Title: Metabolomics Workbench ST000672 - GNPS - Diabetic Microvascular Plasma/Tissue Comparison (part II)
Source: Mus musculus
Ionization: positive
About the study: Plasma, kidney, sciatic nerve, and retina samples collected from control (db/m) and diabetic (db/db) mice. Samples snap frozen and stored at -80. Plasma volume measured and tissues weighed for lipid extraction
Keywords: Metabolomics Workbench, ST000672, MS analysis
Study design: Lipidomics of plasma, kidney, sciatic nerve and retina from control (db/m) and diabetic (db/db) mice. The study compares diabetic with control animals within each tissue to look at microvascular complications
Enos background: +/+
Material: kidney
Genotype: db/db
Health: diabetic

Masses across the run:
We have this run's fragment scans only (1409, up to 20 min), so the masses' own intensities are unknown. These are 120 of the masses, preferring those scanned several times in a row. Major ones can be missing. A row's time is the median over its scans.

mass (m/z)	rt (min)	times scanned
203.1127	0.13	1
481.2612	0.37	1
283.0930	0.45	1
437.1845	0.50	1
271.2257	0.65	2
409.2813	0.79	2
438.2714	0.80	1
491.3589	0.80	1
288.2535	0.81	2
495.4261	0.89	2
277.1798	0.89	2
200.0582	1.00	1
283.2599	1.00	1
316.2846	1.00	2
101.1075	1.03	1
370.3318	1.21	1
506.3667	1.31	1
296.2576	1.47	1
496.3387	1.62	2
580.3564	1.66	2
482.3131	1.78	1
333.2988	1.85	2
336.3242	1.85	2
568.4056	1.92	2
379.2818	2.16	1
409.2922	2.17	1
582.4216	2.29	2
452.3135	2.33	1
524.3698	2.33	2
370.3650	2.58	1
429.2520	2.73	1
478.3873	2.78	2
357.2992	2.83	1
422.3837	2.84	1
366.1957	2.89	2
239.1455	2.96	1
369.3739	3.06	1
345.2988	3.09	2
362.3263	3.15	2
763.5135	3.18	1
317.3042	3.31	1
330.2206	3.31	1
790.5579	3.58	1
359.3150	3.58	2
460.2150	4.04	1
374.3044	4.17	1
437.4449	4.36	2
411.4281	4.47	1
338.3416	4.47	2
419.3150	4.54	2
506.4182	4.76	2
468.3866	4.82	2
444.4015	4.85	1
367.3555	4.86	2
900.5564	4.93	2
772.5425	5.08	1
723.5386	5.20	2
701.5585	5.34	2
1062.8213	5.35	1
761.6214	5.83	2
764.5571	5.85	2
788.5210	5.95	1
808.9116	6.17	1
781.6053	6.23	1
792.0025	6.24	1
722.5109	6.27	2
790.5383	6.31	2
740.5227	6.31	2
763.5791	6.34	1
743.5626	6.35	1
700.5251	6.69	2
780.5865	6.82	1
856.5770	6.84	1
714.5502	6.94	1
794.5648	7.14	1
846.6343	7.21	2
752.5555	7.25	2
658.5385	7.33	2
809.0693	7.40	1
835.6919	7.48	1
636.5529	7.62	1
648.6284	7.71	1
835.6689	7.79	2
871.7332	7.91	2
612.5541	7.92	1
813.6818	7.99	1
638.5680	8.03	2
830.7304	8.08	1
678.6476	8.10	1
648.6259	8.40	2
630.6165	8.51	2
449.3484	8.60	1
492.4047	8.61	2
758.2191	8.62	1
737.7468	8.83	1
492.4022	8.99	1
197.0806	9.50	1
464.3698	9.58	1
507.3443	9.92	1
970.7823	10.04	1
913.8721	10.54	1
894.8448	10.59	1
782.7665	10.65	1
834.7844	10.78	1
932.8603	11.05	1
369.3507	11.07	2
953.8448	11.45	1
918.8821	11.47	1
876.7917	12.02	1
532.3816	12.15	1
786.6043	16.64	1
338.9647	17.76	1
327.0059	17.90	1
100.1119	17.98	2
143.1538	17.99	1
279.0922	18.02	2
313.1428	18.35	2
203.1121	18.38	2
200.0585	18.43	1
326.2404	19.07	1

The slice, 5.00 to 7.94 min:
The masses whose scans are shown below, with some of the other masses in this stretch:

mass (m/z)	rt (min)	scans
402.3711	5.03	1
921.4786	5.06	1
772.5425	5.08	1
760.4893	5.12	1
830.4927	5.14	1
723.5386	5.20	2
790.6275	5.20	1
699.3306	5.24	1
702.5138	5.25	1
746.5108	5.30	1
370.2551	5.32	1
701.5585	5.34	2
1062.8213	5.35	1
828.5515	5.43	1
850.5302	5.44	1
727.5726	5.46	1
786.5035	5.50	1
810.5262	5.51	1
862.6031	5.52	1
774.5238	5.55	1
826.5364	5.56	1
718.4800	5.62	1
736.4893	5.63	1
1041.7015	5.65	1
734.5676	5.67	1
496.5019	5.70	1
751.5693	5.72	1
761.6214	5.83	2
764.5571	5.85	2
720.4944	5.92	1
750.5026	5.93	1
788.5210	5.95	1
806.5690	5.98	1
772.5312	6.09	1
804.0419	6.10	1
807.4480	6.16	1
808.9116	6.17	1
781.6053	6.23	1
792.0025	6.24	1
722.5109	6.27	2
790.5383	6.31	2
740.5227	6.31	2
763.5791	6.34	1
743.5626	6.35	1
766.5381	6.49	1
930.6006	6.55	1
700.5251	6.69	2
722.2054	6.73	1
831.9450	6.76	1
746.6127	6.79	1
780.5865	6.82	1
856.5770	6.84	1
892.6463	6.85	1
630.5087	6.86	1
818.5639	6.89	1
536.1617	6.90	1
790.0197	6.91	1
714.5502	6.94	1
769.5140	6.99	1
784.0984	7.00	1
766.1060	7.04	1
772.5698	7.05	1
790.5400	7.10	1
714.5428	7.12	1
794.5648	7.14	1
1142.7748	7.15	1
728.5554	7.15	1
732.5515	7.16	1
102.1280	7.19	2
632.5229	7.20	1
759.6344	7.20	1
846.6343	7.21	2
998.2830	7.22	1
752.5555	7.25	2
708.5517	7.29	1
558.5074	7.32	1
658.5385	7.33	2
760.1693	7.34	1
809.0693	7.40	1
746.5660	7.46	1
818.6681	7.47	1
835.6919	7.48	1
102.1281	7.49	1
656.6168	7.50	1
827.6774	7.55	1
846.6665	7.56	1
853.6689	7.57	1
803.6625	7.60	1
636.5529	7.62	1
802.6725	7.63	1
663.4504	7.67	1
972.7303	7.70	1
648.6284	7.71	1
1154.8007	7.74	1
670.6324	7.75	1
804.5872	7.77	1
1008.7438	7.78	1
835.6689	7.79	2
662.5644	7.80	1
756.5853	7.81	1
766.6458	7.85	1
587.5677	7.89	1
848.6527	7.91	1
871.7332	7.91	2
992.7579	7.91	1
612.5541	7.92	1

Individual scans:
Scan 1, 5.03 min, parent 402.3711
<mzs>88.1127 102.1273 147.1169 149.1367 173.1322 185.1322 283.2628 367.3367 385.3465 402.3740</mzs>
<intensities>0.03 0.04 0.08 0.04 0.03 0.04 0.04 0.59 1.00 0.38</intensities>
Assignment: Ion formula C27H48NO+; adduct and structure open. Likely class: Steroids and steroid derivatives.
Annotated peaks:
402.3740 = C27H48NO+ (precursor)
385.3465 = C27H45O+
367.3367 = C27H43+
147.1169 = C11H15+

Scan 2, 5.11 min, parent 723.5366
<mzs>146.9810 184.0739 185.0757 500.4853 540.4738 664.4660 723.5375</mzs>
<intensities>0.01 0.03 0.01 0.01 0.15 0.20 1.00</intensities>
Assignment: Likely formula C39H77N2O6P ([M+Na]+, ion C39H77N2NaO6P+). Likely class: Sphingolipids.
Annotated peaks:
723.5375 = C39H77N2NaO6P+ (precursor)
664.4660 = C36H68NNaO6P+
540.4738 = C34H63NNaO2+

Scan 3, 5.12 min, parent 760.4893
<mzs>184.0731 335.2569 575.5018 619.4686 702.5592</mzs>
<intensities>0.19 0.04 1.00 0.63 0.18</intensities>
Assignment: Ion formula probably C43H71NO8P+.
Annotated peaks:
575.5018 = C37H67O4+
184.0731 = C5H15NO4P+

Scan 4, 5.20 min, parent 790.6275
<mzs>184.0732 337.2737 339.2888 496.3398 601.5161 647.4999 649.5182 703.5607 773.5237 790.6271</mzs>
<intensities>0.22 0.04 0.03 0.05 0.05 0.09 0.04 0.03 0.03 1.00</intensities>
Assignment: phosphatidylcholine; PC 36:0; C44H88NO8P; [M+H]+.
Annotated peaks:
790.6271 = C44H89NO8P+ (precursor)
703.5607 = C40H80O7P+
649.5182 = C36H74O7P+
647.4999 = C36H72O7P+
496.3398 = C24H51NO7P+
339.2888 = C21H39O3+
337.2737 = C21H37O3+
184.0732 = C5H15NO4P+

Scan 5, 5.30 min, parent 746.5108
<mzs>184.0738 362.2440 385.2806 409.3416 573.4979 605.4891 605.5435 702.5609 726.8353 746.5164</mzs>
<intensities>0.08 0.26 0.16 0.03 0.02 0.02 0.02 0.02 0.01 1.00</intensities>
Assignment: Ion formula C43H73NO7P+; adduct and structure open. Likely class: Glycerophospholipids.
Annotated peaks:
746.5164 = C43H73NO7P+ (precursor)
409.3416 = C22H50O4P+
362.2440 = C18H37NO4P+
184.0738 = C5H15NO4P+

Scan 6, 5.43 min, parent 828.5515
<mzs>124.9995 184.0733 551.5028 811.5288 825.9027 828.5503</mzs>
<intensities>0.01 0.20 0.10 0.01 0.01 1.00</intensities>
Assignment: phosphatidylcholine; PC 40:9; C48H78NO8P; [M+H]+.
Annotated peaks:
828.5503 = C48H79NO8P+ (precursor)
811.5288 = C48H76O8P+
551.5028 = C35H67O4+
184.0733 = C5H15NO4P+

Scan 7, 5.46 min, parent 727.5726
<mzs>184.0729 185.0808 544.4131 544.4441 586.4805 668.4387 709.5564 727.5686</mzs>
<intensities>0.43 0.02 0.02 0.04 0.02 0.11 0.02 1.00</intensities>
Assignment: sphingomyelin; SM 36:3;O2; C41H79N2O6P; [M+H]+.
Annotated peaks:
727.5686 = C41H80N2O6P+ (precursor)
184.0729 = C5H15NO4P+

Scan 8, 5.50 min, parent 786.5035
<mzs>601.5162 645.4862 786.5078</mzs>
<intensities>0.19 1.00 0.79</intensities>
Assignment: [M+H]+ of PE 40:9, C45H72NO8P (rule-based lipid annotation). Sum composition; the individual chains are not resolved.
Annotated peaks:
786.5078 = C45H73NO8P+ (precursor)
601.5162 = C39H69O4+

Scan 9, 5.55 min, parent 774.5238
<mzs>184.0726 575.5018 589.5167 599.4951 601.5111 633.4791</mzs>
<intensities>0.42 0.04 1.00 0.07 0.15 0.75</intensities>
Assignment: [M+H]+ of PS 35:2, C41H76NO10P (rule-based lipid annotation).
Annotated peaks:
589.5167 = C38H69O4+

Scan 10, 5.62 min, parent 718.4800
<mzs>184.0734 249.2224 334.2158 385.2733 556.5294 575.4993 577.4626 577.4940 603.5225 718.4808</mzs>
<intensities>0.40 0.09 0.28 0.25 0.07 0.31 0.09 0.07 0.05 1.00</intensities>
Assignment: Ion formula probably C41H69NO7P+.
Annotated peaks:
718.4808 = C41H69NO7P+ (precursor)
603.5225 = C38H69NO4+•
577.4940 = C40H65O2+
577.4626 = C39H61O3+
249.2224 = C17H29O+
184.0734 = C5H15NO4P+

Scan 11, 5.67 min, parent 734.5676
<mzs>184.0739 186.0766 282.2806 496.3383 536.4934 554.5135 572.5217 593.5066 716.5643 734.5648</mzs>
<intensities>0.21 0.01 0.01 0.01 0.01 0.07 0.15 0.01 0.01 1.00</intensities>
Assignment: phosphatidylcholine; PC 32:0; C40H80NO8P; [M+H]+.
Annotated peaks:
734.5648 = C40H81NO8P+ (precursor)
593.5066 = C37H70O3P+
572.5217 = C34H70NO5+
554.5135 = C34H68NO4+
496.3383 = C24H51NO7P+
282.2806 = C18H36NO+
184.0739 = C5H15NO4P+

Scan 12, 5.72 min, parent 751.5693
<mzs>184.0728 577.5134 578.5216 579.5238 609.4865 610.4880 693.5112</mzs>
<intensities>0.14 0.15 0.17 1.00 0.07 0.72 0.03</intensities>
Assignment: Ranked ion formulas (unconfirmed): C41H81N2NaO6P+, score 0.15. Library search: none.

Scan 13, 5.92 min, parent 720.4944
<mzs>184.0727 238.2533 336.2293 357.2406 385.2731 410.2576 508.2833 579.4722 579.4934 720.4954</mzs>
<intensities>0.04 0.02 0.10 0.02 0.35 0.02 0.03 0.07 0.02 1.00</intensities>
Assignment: Ion formula C41H71NO7P+; adduct and structure open.
Annotated peaks:
720.4954 = C41H71NO7P+ (precursor)
508.2833 = C27H43NO6P+
336.2293 = C16H35NO4P+
238.2533 = C16H32N+
184.0727 = C5H15NO4P+

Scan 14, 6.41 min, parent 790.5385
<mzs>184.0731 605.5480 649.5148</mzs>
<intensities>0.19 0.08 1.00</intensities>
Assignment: Ion formula probably C45H77NO8P+.

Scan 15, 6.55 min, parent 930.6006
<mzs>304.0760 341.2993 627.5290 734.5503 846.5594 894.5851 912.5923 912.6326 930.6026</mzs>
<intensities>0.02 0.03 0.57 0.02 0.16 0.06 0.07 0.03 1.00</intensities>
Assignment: Losses from the precursor: H2O to 912.5923, 2 H2O to 894.5851. No confident formula. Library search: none.

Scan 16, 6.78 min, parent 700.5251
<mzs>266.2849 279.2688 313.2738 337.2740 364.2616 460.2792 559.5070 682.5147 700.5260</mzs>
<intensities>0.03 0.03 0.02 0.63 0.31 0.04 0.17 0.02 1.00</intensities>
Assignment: Tentatively the lipid PE O-34:3 (C39H74NO7P, [M+H]+).
Annotated peaks:
700.5260 = C39H75NO7P+ (precursor)
559.5070 = C37H67O3+
460.2792 = C23H43NO6P+
337.2740 = C21H37O3+
279.2688 = C19H35O+
266.2849 = C18H36N+

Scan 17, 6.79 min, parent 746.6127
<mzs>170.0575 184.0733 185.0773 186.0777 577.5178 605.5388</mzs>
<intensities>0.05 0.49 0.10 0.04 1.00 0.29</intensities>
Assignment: Ion formula probably C41H85N3O6P+.

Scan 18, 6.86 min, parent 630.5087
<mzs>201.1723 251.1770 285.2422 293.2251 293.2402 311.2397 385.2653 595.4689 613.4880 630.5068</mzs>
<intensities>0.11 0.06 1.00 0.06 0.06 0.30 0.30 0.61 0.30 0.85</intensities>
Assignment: Ion formula probably C39H68NO5+. This scan alone may not settle the call.
Annotated peaks:
630.5068 = C39H68NO5+ (precursor)
595.4689 = C39H63O4+
293.2251 = C22H29+
285.2422 = C17H33O3+

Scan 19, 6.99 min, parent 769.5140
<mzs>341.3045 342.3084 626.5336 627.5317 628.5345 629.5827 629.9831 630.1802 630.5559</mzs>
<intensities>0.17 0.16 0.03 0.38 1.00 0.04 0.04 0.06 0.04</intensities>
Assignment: Ion formula probably C44H75NaO7P+. This ion alone may not settle the call.
Annotated peaks:
341.3045 = C21H41O3+

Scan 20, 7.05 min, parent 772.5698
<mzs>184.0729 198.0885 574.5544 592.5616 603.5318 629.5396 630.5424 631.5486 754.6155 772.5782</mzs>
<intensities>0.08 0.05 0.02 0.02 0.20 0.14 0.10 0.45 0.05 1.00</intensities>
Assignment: Ion formula probably C43H81NO8P+. The selected precursor is its M+2 isotope peak.

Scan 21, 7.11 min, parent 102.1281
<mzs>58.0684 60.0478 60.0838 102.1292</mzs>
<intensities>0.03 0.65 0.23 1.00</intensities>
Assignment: Ion formula probably C6H16N+.

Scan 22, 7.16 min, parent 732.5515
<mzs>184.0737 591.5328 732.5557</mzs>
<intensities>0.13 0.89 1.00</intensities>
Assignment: Ion formula C40H79NO8P+; adduct and structure open. Likely class: Glycerophospholipids.
Annotated peaks:
732.5557 = C40H79NO8P+ (precursor)
591.5328 = C38H71O4+
184.0737 = C5H15NO4P+

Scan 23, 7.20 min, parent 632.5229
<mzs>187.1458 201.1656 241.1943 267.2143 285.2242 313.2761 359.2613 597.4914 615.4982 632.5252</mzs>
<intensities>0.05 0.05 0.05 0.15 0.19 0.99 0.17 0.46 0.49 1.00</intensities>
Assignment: Ion formula C39H70NO5+; adduct and structure open. Likely class: Glycerolipids.
Annotated peaks:
632.5252 = C39H70NO5+ (precursor)
615.4982 = C39H67O5+
597.4914 = C39H65O4+
313.2761 = C22H35N+•
241.1943 = C18H25+

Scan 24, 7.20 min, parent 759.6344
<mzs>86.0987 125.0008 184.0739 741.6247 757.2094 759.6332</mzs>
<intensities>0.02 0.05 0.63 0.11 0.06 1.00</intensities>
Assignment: [M+H]+ of SM 38:1;O2, C43H87N2O6P (rule-based lipid annotation).
Annotated peaks:
759.6332 = C43H88N2O6P+ (precursor)
741.6247 = C43H86N2O5P+
184.0739 = C5H15NO4P+
125.0008 = C2H6O4P+

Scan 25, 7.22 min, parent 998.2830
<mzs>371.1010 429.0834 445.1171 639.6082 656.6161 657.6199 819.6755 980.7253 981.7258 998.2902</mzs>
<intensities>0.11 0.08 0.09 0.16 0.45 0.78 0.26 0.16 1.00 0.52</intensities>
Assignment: Likely siloxane background ion. This scan alone may not settle the call.

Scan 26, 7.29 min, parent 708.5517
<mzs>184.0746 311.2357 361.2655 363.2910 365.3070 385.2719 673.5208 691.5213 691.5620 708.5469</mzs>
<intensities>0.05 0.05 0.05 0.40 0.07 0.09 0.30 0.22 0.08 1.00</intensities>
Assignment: Level 4: C45H74NO5+.
Annotated peaks:
673.5208 = C45H69O4+
385.2719 = C25H37O3+
365.3070 = C23H41O3+
363.2910 = C23H39O3+
311.2357 = C22H31O+

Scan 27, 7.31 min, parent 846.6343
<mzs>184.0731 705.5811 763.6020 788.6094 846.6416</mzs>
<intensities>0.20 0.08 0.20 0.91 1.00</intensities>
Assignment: Likely formula C50H88NO7P ([M+H]+, ion C50H89NO7P+).
Annotated peaks:
846.6416 = C50H89NO7P+ (precursor)
788.6094 = C48H85O6P+•
763.6020 = C46H84O6P+
184.0731 = C5H15NO4P+

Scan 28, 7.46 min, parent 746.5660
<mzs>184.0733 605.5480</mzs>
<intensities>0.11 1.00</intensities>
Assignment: Ion formula C41H81NO8P+; adduct and structure open. Likely class: Glycerophospholipids.
Annotated peaks:
605.5480 = C39H73O4+
184.0733 = C5H15NO4P+

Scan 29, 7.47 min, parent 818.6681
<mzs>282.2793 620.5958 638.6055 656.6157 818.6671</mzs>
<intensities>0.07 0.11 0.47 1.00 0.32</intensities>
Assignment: Ion formula C46H92NO10+; adduct and structure open. Likely class: Sphingolipids.
Annotated peaks:
818.6671 = C46H92NO10+ (precursor)
656.6157 = C40H82NO5+
638.6055 = C40H80NO4+
620.5958 = C40H78NO3+
282.2793 = C18H36NO+

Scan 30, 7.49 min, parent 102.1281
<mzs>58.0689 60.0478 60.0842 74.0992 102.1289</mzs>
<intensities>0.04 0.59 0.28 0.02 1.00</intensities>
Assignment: Ion formula probably C6H16N+.

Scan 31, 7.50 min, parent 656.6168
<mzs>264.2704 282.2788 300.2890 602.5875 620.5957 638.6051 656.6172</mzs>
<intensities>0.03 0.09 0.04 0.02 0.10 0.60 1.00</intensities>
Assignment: Ion formula C40H82NO5+; adduct and structure open.
Annotated peaks:
656.6172 = C40H82NO5+ (precursor)
638.6051 = C40H80NO4+
620.5957 = C40H78NO3+
300.2890 = C18H38NO2+
282.2788 = C18H36NO+

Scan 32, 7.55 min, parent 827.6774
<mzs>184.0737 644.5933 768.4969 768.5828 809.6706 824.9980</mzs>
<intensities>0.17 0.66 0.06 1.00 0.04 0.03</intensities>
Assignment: Ion formula probably C48H92NO9+. The selected precursor is its M+1 isotope peak.

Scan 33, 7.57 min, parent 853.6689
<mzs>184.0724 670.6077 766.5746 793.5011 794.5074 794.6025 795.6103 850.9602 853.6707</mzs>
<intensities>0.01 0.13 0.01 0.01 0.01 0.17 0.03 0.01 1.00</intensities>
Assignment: Ion formula probably C47H95N2NaO7P+. This scan alone may not settle the call.
Annotated peaks:
853.6707 = C47H95N2NaO7P+ (precursor)
794.6025 = C44H86NNaO7P+
766.5746 = C42H82NNaO7P+

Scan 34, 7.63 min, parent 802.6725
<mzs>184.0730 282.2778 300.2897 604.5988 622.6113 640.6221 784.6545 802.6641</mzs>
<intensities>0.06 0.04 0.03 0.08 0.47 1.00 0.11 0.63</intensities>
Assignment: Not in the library, but it fragments like HexCer 42:1;O4 offset by -42.0106 = -C2H2O. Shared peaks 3, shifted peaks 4. So [M+H]+ of C46H91NO9. The link is tentative.
Annotated peaks:
640.6221 = C40H82NO4+
622.6113 = C40H80NO3+
604.5988 = C40H78NO2+
300.2897 = C18H38NO2+
282.2778 = C18H36NO+

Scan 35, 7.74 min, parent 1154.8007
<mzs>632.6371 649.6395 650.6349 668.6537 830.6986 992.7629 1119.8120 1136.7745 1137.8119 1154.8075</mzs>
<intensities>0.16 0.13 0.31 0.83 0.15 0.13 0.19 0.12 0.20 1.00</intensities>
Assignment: Ion formula probably C60H114NO19+. The selected precursor is its M+2 isotope peak.

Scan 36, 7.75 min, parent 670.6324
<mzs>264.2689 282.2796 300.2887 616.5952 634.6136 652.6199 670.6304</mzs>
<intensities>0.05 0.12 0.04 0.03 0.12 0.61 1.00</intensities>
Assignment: Likely formula C41H83NO5 ([M+H]+, ion C41H84NO5+).
Annotated peaks:
670.6304 = C41H84NO5+ (precursor)
652.6199 = C41H82NO4+
634.6136 = C41H80NO3+
300.2887 = C18H38NO2+
282.2796 = C18H36NO+
264.2689 = C18H34N+

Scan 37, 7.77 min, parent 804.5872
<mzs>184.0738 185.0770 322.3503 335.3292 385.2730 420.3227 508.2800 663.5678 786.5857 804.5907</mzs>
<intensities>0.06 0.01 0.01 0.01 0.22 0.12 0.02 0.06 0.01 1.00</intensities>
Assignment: Ion formula C47H83NO7P+; adduct and structure open. Likely class: Glycerophospholipids.
Annotated peaks:
804.5907 = C47H83NO7P+ (precursor)
508.2800 = C27H43NO6P+
420.3227 = C22H47NO4P+
335.3292 = C23H43O+
184.0738 = C5H15NO4P+

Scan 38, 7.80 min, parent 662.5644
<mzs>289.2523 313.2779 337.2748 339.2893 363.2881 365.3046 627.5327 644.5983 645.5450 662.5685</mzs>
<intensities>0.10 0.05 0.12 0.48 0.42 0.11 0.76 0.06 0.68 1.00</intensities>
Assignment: Likely formula C41H72O5 ([M+NH4]+, ion C41H76NO5+). Likely class: Glycerolipids.
Annotated peaks:
662.5685 = C41H76NO5+ (precursor)
645.5450 = C41H73O5+
627.5327 = C41H71O4+
365.3046 = C23H41O3+
363.2881 = C23H39O3+
339.2893 = C21H39O3+
337.2748 = C21H37O3+
289.2523 = C20H33O+

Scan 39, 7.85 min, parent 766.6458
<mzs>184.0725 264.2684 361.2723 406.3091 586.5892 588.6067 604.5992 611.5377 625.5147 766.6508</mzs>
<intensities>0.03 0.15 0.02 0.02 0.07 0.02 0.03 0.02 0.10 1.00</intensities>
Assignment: Likely formula C46H89NO8 ([M+H-H2O]+, ion C46H88NO7+).
Annotated peaks:
766.6508 = C46H88NO7+ (precursor)
604.5992 = C40H78NO2+
588.6067 = C40H78NO+
586.5892 = C40H76NO+
406.3091 = C28H40NO+
361.2723 = C23H37O3+
264.2684 = C18H34N+

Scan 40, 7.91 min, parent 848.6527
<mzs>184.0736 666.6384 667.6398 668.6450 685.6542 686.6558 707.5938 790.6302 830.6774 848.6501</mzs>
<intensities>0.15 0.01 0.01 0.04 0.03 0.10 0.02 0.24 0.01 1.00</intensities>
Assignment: ether phosphatidylcholine; PC O-42:6; C50H90NO7P; [M+H]+.
Annotated peaks:
848.6501 = C50H91NO7P+ (precursor)
667.6398 = C46H83O2+
184.0736 = C5H15NO4P+

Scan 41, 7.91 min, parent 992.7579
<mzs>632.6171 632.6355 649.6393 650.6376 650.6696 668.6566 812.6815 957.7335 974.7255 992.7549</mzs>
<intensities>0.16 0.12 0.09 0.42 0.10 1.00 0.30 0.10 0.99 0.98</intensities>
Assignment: Ion formula probably C54H106NO14+. This ion alone may not settle the call.
Annotated peaks:
992.7549 = C54H106NO14+ (precursor)
974.7255 = C54H102O14+•
812.6815 = C51H90NO6+
668.6566 = C42H86NO4+
632.6355 = C42H82NO2+

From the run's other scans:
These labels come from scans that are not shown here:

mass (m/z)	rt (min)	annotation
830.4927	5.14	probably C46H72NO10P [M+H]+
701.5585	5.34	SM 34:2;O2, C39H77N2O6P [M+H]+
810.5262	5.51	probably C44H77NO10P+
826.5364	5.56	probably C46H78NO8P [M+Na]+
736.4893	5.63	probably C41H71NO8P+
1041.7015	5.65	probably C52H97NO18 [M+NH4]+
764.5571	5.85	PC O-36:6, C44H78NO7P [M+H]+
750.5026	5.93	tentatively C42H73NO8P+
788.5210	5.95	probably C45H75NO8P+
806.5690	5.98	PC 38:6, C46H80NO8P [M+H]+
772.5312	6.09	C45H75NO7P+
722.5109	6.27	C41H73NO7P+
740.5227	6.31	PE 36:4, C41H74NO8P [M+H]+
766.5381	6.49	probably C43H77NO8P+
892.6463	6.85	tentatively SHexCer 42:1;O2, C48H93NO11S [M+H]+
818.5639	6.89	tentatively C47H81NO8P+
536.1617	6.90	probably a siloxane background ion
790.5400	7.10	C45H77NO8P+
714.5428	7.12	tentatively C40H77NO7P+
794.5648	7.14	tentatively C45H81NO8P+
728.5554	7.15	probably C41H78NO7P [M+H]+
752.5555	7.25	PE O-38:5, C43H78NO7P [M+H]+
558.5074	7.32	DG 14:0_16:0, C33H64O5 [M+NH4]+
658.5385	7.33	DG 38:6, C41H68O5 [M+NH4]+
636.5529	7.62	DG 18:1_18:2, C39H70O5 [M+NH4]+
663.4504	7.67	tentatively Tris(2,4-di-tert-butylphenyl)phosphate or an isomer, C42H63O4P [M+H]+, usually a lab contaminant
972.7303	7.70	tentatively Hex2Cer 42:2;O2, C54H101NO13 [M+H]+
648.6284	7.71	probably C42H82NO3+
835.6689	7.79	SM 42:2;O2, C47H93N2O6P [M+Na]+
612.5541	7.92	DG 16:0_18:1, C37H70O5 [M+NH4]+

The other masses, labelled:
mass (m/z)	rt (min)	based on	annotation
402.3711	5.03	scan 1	C27H48NO+
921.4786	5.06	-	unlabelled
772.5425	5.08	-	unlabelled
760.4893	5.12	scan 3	tentatively C43H71NO8P+
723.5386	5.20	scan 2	probably C39H77N2O6P [M+Na]+
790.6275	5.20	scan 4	PC 36:0, C44H88NO8P [M+H]+
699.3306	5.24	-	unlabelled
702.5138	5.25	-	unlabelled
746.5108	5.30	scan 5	C43H73NO7P+
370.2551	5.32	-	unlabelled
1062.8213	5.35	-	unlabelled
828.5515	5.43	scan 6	PC 40:9, C48H78NO8P [M+H]+
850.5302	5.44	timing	probably [M+Na]+ of the molecule that gives 828.5515 (PC 40:9)
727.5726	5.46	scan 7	SM 36:3;O2, C41H79N2O6P [M+H]+
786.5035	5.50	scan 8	PE 40:9, C45H72NO8P [M+H]+
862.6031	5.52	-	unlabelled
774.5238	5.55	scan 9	PS 35:2, C41H76NO10P [M+H]+
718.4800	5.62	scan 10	tentatively C41H69NO7P+
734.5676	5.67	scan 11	PC 32:0, C40H80NO8P [M+H]+
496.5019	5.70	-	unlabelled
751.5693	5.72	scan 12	unlabelled
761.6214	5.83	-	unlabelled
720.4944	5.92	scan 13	C41H71NO7P+
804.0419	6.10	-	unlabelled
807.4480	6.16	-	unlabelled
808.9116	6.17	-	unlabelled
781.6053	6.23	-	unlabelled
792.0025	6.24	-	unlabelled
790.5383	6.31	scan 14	tentatively C45H77NO8P+
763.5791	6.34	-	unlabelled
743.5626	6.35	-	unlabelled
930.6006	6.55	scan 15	unlabelled
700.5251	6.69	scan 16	tentatively PE O-34:3, C39H74NO7P [M+H]+
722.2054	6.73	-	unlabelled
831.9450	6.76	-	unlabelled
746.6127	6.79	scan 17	tentatively C41H85N3O6P+
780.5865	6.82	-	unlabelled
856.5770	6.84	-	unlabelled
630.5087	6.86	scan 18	tentatively C39H68NO5+
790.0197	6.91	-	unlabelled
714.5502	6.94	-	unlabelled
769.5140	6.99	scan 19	tentatively C44H75NaO7P+
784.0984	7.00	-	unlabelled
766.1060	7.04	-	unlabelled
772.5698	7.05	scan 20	perhaps an isotope peak of C43H81NO8P+
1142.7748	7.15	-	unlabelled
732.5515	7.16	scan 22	C40H79NO8P+
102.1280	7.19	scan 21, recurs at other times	tentatively C6H16N+ (perhaps background, or a peak's tail)
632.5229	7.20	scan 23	C39H70NO5+
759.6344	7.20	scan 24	SM 38:1;O2, C43H87N2O6P [M+H]+
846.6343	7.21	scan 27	probably C50H88NO7P [M+H]+
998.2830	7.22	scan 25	probably a siloxane background ion
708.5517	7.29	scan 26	C45H74NO5+
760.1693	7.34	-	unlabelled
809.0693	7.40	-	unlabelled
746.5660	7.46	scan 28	C41H81NO8P+
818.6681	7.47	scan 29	C46H92NO10+
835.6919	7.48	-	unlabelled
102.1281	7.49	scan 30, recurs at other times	tentatively C6H16N+ (perhaps background, or a peak's tail)
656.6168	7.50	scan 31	C40H82NO5+
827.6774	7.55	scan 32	perhaps an isotope peak of C48H92NO9+
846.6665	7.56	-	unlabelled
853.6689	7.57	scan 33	tentatively C47H95N2NaO7P+
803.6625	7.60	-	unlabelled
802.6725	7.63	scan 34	probably C46H91NO9 [M+H]+
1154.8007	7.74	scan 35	perhaps an isotope peak of C60H114NO19+
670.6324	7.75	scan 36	probably C41H83NO5 [M+H]+
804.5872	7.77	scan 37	C47H83NO7P+
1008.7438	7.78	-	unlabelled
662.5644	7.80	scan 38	probably C41H72O5 [M+NH4]+
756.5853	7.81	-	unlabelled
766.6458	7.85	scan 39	probably C46H89NO8 [M+H-H2O]+
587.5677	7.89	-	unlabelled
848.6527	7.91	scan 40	PC O-42:6, C50H90NO7P [M+H]+
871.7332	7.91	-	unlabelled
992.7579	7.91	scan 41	tentatively C54H106NO14+

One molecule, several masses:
- At 5.43 min, 2 masses probably come from one molecule, PC 40:9 (C48H78NO8P): 828.5515 [M+H]+ and 850.5302 [M+Na]+.